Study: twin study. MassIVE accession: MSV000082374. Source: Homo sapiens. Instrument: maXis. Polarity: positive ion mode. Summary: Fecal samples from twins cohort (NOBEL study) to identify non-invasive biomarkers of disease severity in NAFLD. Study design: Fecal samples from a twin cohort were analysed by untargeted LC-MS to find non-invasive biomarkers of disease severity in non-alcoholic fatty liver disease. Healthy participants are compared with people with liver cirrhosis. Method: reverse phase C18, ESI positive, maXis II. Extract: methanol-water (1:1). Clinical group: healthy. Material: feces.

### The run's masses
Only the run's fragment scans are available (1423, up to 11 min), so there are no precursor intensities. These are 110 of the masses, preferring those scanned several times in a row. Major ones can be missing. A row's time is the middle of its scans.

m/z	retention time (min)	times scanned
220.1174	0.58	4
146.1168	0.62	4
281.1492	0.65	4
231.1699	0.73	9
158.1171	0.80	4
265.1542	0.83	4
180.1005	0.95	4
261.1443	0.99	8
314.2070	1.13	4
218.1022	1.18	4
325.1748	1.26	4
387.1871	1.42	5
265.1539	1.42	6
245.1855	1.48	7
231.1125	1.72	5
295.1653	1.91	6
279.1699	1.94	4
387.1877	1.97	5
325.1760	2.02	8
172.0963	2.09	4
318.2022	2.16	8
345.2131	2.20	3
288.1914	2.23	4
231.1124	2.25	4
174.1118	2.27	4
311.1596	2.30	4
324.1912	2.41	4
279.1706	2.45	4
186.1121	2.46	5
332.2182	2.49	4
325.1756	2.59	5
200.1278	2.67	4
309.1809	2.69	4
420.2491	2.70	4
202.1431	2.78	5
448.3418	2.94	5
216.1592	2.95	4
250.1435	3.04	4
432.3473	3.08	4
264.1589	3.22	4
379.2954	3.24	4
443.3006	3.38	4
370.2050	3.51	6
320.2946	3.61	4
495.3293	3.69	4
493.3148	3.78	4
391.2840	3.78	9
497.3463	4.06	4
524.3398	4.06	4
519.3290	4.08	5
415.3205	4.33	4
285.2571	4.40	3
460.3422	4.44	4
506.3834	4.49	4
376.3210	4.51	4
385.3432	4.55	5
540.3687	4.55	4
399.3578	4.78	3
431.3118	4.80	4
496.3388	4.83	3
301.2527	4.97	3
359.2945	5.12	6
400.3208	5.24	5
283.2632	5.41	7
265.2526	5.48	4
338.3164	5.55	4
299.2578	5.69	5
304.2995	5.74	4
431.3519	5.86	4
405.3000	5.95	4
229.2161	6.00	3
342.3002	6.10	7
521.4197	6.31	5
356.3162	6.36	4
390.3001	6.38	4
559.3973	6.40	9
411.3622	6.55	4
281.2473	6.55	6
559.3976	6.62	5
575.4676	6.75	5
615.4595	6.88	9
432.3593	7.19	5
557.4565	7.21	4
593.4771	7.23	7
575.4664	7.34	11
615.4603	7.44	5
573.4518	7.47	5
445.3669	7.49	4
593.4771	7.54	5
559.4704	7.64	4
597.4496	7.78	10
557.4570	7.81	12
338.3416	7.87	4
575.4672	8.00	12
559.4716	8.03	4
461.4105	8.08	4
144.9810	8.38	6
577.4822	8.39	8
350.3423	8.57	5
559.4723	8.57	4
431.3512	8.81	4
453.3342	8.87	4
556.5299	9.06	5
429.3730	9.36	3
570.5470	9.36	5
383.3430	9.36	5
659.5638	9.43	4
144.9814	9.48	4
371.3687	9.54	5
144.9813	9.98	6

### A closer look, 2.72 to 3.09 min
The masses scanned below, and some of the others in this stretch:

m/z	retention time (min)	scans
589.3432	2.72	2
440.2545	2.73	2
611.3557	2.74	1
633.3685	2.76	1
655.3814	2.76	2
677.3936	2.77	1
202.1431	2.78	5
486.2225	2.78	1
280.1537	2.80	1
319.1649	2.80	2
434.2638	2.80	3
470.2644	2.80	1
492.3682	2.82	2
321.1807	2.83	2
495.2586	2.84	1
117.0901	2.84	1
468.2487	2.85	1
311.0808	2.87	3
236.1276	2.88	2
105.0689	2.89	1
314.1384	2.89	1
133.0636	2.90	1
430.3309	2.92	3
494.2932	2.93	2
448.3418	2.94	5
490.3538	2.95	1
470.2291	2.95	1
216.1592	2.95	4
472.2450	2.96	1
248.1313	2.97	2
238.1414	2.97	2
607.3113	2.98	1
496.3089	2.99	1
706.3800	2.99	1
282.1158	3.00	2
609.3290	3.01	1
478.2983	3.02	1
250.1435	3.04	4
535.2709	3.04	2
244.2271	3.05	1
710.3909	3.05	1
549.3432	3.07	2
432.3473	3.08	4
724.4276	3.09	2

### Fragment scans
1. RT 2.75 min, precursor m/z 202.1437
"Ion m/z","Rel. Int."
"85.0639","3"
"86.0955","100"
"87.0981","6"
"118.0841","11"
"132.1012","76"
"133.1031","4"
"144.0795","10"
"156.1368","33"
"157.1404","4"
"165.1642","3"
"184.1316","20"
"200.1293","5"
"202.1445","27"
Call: Likely formula C10H19NO3 ([M+H]+, ion C10H20NO3+).
Structure candidates for C10H19NO3 [M+H]+, most likely first:
3-methyl-2-(2-methylpropanoylamino)pentanoic acid, CCC(C)C(NC(=O)C(C)C)C(=O)O: 6%
C4:0 N-Acyl Leucine, CCCC(=O)NC(CC(C)C)C(=O)O: 4%
none of these: 90%
Assigned peaks:
86.0955: C5H12N+
132.1012: C6H14NO2+ (C4H6O lost)
156.1368: C9H18NO+ (CH2O2 lost)
184.1316: C10H18NO2+ (H2O lost)
202.1445: precursor

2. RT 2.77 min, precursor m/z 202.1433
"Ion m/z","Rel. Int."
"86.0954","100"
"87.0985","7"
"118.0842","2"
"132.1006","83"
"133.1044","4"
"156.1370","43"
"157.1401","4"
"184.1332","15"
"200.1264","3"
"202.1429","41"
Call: Likely formula C10H19NO3 ([M+H]+, ion C10H20NO3+).
Assigned peaks:
86.0954: C5H12N+
132.1006: C6H14NO2+ (C4H6O lost)
156.1370: C9H18NO+ (CH2O2 lost)
202.1429: precursor

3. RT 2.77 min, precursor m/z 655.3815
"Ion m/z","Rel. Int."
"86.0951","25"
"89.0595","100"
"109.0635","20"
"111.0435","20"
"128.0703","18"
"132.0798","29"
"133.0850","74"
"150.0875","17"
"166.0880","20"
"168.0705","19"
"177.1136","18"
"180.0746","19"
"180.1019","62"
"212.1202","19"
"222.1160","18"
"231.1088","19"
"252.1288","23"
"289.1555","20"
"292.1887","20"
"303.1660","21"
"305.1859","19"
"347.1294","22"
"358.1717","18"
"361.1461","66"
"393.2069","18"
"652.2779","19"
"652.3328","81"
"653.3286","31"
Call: By mass alone: 133.0850 C6H13O3+, 132.0798 C9H10N+, 128.0703 C6H10NO2+, 111.0435 C6H7O2+, 89.0595 C4H9O2+. Possible markers: 133.0850 (polyethylene glycol unit), 89.0595 (polyethylene glycol unit). Formula: undetermined. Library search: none.

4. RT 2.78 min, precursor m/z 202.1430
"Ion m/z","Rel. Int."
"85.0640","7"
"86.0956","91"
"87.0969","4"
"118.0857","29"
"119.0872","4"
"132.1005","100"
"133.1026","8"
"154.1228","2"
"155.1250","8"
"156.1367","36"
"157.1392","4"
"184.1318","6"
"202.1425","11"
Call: Likely formula C10H19NO3 ([M+H]+, ion C10H20NO3+).
Assigned peaks:
85.0640: C5H9O+
86.0956: C5H12N+
118.0857: C5H12NO2+ (C5H8O lost)
132.1005: C6H14NO2+ (C4H6O lost)
156.1367: C9H18NO+ (CH2O2 lost)
184.1318: C10H18NO2+ (H2O lost)
202.1425: precursor

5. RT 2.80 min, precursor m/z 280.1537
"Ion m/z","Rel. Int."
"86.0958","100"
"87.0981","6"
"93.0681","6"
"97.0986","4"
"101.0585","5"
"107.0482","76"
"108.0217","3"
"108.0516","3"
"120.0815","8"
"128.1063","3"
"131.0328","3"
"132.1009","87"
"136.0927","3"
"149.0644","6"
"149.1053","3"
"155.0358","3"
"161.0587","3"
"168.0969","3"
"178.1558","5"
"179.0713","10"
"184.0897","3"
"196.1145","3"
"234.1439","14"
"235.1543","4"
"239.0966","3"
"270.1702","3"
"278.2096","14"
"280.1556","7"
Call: Composition C15H22NO4+; not identified further.
Assigned peaks:
86.0958: C5H12N+
101.0585: C5H9O2+
107.0482: C7H7O+
132.1009: C6H14NO2+
179.0713: C13H9N+•
280.1556: precursor

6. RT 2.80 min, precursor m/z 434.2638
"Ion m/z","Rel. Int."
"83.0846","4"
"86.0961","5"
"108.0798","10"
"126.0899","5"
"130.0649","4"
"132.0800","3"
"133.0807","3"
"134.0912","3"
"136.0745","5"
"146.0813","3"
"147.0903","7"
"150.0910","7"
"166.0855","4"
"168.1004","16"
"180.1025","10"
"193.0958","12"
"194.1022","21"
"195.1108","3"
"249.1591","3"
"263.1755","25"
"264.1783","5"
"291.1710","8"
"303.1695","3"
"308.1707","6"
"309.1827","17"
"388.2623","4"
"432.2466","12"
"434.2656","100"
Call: By mass alone: 166.0855 C9H12NO2+, 147.0903 C9H11N2+, 136.0745 C8H10NO+, 132.0800 C9H10N+, 130.0649 C9H8N+, 108.0798 C7H10N+, 86.0961 C5H12N+, 83.0846 C6H11+. Possible markers: 136.0745 (tyrosine immonium), 130.0649 (indole methylene), 86.0961 (leucine or isoleucine immonium). Formula: undetermined. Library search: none.

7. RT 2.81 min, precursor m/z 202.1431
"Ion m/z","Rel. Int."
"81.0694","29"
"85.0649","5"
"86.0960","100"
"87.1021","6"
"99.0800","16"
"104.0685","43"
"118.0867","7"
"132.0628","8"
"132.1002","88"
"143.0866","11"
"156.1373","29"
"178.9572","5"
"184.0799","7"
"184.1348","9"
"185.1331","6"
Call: Likely formula C10H19NO3 ([M+H]+, ion C10H20NO3+). This scan alone may not settle the call.
Assigned peaks:
81.0694: C6H9+
85.0649: C5H9O+
86.0960: C5H12N+
99.0800: C6H11O+
132.1002: C6H14NO2+ (C4H6O lost)
156.1373: C9H18NO+ (CH2O2 lost)

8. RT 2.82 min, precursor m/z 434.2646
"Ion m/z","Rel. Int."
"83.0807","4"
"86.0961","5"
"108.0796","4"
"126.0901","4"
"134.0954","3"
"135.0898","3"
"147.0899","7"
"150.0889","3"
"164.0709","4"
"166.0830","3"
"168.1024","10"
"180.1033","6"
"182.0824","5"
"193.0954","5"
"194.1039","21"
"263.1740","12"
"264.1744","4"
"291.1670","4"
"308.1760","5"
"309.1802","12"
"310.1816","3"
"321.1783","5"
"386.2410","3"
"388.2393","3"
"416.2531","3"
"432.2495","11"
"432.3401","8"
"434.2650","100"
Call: Precursor loses H2O to 416.2531. By mass alone: 134.0954 C9H12N+, 108.0796 C7H10N+, 86.0961 C5H12N+. Possible markers: 86.0961 (leucine or isoleucine immonium). Formula: undetermined. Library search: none.

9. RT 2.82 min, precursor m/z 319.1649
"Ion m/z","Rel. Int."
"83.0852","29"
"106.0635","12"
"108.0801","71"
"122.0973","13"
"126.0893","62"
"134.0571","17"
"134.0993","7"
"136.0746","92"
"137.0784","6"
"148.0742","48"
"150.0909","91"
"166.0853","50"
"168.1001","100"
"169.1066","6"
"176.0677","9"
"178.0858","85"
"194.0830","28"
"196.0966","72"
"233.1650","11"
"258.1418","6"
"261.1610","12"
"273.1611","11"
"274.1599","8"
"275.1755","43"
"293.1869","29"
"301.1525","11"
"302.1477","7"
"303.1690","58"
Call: Best ion formula, uncertain: C17H23N2O4+.
Assigned peaks:
83.0852: C6H11+
106.0635: C7H8N+
108.0801: C7H10N+
136.0746: C8H10NO+
148.0742: C9H10NO+
150.0909: C9H12NO+
166.0853: C9H12NO2+
168.1001: C9H14NO2+
178.0858: C10H12NO2+
196.0966: C10H14NO3+
301.1525: C17H21N2O3+ (H2O lost)

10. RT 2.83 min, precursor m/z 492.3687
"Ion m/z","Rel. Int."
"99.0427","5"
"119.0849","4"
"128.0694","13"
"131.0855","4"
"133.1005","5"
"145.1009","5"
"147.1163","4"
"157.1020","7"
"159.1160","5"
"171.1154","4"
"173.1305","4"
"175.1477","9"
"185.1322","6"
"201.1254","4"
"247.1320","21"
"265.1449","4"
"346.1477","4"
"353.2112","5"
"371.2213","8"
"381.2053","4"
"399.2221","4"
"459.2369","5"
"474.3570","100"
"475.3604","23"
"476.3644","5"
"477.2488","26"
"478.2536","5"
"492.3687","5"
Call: Composition C29H50NO5+; not identified further.

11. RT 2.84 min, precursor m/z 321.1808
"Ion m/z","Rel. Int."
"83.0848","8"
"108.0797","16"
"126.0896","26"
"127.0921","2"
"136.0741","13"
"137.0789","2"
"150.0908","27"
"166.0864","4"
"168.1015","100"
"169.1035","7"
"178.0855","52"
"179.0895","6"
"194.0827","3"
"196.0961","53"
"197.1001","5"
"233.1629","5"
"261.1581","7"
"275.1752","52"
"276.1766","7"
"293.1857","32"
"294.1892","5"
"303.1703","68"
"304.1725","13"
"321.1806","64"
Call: Likely formula C17H24N2O4 ([M+H]+, ion C17H25N2O4+).
Assigned peaks:
83.0848: C6H11+
108.0797: C7H10N+
126.0896: C7H12NO+
136.0741: C8H10NO+
150.0908: C9H12NO+
168.1015: C9H14NO2+
178.0855: C10H12NO2+
196.0961: C10H14NO3+
233.1629: C14H21N2O+ (C3H4O3 lost)
261.1581: C15H21N2O2+ (C2H4O2 lost)
321.1806: precursor

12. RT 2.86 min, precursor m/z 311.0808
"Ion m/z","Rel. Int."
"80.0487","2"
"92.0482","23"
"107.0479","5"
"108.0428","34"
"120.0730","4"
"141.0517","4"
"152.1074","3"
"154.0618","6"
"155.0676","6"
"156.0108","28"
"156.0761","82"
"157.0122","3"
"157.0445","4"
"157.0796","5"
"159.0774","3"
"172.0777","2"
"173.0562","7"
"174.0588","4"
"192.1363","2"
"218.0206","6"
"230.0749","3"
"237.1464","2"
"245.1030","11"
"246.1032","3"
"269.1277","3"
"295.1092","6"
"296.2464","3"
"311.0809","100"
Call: By mass alone: 156.0761 C6H10N3O2+. Formula: undetermined. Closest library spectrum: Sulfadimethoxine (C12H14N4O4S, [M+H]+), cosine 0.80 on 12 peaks; too weak to name it.

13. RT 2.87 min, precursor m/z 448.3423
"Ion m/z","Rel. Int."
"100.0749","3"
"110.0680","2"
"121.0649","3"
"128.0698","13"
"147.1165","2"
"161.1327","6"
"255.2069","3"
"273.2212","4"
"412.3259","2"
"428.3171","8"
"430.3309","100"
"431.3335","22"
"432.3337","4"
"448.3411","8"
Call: Composition C27H46NO4+; not identified further. This scan alone may not settle the call.

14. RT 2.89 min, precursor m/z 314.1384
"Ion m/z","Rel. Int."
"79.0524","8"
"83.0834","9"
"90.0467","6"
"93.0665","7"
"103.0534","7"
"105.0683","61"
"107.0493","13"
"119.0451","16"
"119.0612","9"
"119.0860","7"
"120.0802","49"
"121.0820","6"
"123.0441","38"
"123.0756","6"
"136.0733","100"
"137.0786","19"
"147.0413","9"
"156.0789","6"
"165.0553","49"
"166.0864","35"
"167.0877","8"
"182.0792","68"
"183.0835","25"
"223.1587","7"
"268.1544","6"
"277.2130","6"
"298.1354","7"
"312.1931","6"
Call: Composition C18H20NO4+; not identified further. Likely class: Carboxylic acids and derivatives.
Assigned peaks:
103.0534: C8H7+
105.0683: C8H9+
107.0493: C7H7O+
120.0802: C8H10N+
123.0441: C7H7O2+
156.0789: C11H10N+
165.0553: C12H7N+•
182.0792: C9H12NO3+

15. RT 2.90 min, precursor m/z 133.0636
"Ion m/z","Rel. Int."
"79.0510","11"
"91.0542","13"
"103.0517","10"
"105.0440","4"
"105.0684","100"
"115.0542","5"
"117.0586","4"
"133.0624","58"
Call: Precursor loses CO to 105.0684. By mass alone: 91.0542 C7H7+. Formula: undetermined. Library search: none.

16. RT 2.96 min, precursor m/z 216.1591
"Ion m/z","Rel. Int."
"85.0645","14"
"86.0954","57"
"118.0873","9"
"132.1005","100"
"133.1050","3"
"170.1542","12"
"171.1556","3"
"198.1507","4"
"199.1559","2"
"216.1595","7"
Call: Likely formula C11H21NO3 ([M+H]+, ion C11H22NO3+).
Structure candidates for C11H21NO3 [M+H]+, most likely first:
4-methyl-2-(3-methylbutanoylamino)pentanoic acid, CC(C)CC(=O)NC(CC(C)C)C(=O)O (in silico): 5%
4-methyl-2-(2-methylbutanoylamino)pentanoic acid, CCC(C)C(=O)NC(CC(C)C)C(=O)O: 5%
none of these: 90%
Assigned peaks:
85.0645: C5H9O+
86.0954: C5H12N+
132.1005: C6H14NO2+ (C5H8O lost)
216.1595: precursor

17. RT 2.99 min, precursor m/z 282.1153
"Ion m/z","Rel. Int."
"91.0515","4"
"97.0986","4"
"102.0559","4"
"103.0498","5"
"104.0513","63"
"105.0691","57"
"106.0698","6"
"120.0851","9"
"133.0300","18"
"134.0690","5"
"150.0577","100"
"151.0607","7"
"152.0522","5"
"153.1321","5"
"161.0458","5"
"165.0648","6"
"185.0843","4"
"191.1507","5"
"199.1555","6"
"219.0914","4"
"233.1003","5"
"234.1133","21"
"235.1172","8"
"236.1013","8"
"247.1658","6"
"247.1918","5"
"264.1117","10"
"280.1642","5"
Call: Likely formula C14H19NO3S ([M+H]+, ion C14H20NO3S+).
Structure candidates for C14H19NO3S [M+H]+, most likely first:
4-methylsulfanyl-2-(3-phenylpropanoylamino)butanoic acid, CSCCC(NC(=O)CCc1ccccc1)C(=O)O (in silico): 8%
CSCCC(NC(=O)Cc1ccc(C)cc1)C(=O)O: 5%
CSCCC(NC(=O)Cc1cccc(C)c1)C(=O)O: 4%
CSCCC(NC(=O)Cc1ccccc1C)C(=O)O: 4%
none of these: 79%
Assigned peaks:
104.0513: C4H10NS+
105.0691: C8H9+
133.0300: C5H9O2S+
150.0577: C5H12NO2S+
152.0522: C8H10NS+

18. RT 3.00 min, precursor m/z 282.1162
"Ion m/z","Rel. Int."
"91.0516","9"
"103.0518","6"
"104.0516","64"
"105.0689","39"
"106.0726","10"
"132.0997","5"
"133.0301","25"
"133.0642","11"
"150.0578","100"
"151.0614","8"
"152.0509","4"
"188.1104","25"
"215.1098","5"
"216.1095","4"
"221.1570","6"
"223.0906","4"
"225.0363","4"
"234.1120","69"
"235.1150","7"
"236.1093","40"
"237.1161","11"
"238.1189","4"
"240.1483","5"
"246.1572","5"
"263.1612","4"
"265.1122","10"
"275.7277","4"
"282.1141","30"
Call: Likely formula C14H19NO3S ([M+H]+, ion C14H20NO3S+).
Assigned peaks:
104.0516: C4H10NS+
105.0689: C8H9+
133.0301: C5H9O2S+
133.0642: C9H9O+
150.0578: C5H12NO2S+
234.1120: C13H16NO3+ (CH4S lost)
236.1093: C13H18NOS+ (CH2O2 lost)
237.1161: C13H19NOS+•
282.1141: precursor

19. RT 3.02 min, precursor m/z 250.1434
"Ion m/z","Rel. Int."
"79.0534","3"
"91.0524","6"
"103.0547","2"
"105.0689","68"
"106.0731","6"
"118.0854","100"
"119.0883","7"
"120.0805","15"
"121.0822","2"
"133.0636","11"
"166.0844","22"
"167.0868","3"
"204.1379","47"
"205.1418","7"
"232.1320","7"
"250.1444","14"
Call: Composition C14H20NO3+; not identified further.
Assigned peaks:
105.0689: C8H9+
118.0854: C5H12NO2+
120.0805: C8H10N+
133.0636: C9H9O+
166.0844: C9H12NO2+ (C5H8O lost)
204.1379: C13H18NO+ (CH2O2 lost)
232.1320: C14H18NO2+ (H2O lost)
250.1444: precursor

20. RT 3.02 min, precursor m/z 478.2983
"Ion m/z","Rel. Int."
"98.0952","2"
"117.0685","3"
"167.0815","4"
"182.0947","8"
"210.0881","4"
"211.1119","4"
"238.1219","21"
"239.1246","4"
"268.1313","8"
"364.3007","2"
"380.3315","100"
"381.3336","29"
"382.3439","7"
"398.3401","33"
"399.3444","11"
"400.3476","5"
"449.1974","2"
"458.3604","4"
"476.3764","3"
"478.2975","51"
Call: Best ion formula, uncertain: C27H44NO4S+. This scan alone may not settle the call.

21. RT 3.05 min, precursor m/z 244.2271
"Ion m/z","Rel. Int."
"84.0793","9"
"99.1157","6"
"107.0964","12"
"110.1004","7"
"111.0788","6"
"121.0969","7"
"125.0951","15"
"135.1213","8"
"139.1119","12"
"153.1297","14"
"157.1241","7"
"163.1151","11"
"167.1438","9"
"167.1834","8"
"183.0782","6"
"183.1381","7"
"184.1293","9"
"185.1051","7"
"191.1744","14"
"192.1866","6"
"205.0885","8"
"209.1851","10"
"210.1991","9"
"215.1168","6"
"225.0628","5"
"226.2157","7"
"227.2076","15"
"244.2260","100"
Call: Best ion formula, uncertain: C14H30NO2+.

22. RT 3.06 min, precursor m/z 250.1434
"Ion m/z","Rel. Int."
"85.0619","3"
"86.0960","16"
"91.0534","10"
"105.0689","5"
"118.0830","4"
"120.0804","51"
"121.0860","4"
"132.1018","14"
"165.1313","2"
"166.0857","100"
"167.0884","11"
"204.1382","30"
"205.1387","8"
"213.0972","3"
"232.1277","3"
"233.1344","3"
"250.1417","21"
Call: Composition C14H20NO3+; not identified further. Likely class: Carboxylic acids and derivatives.
Assigned peaks:
86.0960: C5H12N+
91.0534: C7H7+
105.0689: C8H9+
120.0804: C8H10N+
132.1018: C6H14NO2+
166.0857: C9H12NO2+ (C5H8O lost)
250.1417: precursor

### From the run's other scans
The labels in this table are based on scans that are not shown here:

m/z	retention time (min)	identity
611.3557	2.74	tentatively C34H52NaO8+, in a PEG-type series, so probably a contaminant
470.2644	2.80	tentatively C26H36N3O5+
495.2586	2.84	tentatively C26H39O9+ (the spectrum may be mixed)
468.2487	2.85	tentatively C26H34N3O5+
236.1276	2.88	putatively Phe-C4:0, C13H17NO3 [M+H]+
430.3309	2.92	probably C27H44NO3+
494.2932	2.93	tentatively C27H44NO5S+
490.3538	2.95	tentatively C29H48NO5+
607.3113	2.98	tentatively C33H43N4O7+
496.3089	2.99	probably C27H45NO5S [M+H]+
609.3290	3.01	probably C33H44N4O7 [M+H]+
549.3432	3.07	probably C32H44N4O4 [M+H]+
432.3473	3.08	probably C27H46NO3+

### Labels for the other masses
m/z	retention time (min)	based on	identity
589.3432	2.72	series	likely an ethoxylated polymer, in a series with steps of C2H4O
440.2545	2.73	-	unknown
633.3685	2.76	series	likely an ethoxylated polymer, in a series with steps of C2H4O
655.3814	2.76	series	likely an ethoxylated polymer, in a series with steps of C2H4O
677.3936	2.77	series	likely an ethoxylated polymer, in a series with steps of C2H4O
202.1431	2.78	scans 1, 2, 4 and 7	probably C10H19NO3 [M+H]+
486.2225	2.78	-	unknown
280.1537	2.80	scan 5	C15H22NO4+
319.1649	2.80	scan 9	tentatively C17H23N2O4+
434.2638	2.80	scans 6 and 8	unknown
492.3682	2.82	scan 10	probably C29H50NO5+
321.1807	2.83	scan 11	probably C17H24N2O4 [M+H]+
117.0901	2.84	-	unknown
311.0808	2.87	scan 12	unknown
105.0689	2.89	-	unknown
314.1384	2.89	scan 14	C18H20NO4+
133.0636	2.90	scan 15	unknown
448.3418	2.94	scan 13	probably C27H46NO4+
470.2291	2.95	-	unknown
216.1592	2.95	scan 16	probably C11H21NO3 [M+H]+
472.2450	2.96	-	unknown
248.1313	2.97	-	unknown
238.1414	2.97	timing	probably [M+Na]+ of the molecule that gives 216.1592 (C11H21NO3)
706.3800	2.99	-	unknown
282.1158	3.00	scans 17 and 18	probably C14H19NO3S [M+H]+
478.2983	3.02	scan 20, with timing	probably [M+H-H2O]+ of the molecule that gives 496.3089 (C27H45NO5S)
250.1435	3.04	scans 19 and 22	C14H20NO3+
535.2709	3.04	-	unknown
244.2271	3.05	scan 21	tentatively C14H30NO2+
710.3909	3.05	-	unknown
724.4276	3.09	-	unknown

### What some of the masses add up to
- At 2.95 min, 2 masses probably come from one molecule, C11H21NO3: 216.1592 [M+H]+ and 238.1414 [M+Na]+.
- At 2.99 min, 2 masses probably come from one molecule, C27H45NO5S: 496.3089 [M+H]+ and 478.2983 [M+H-H2O]+.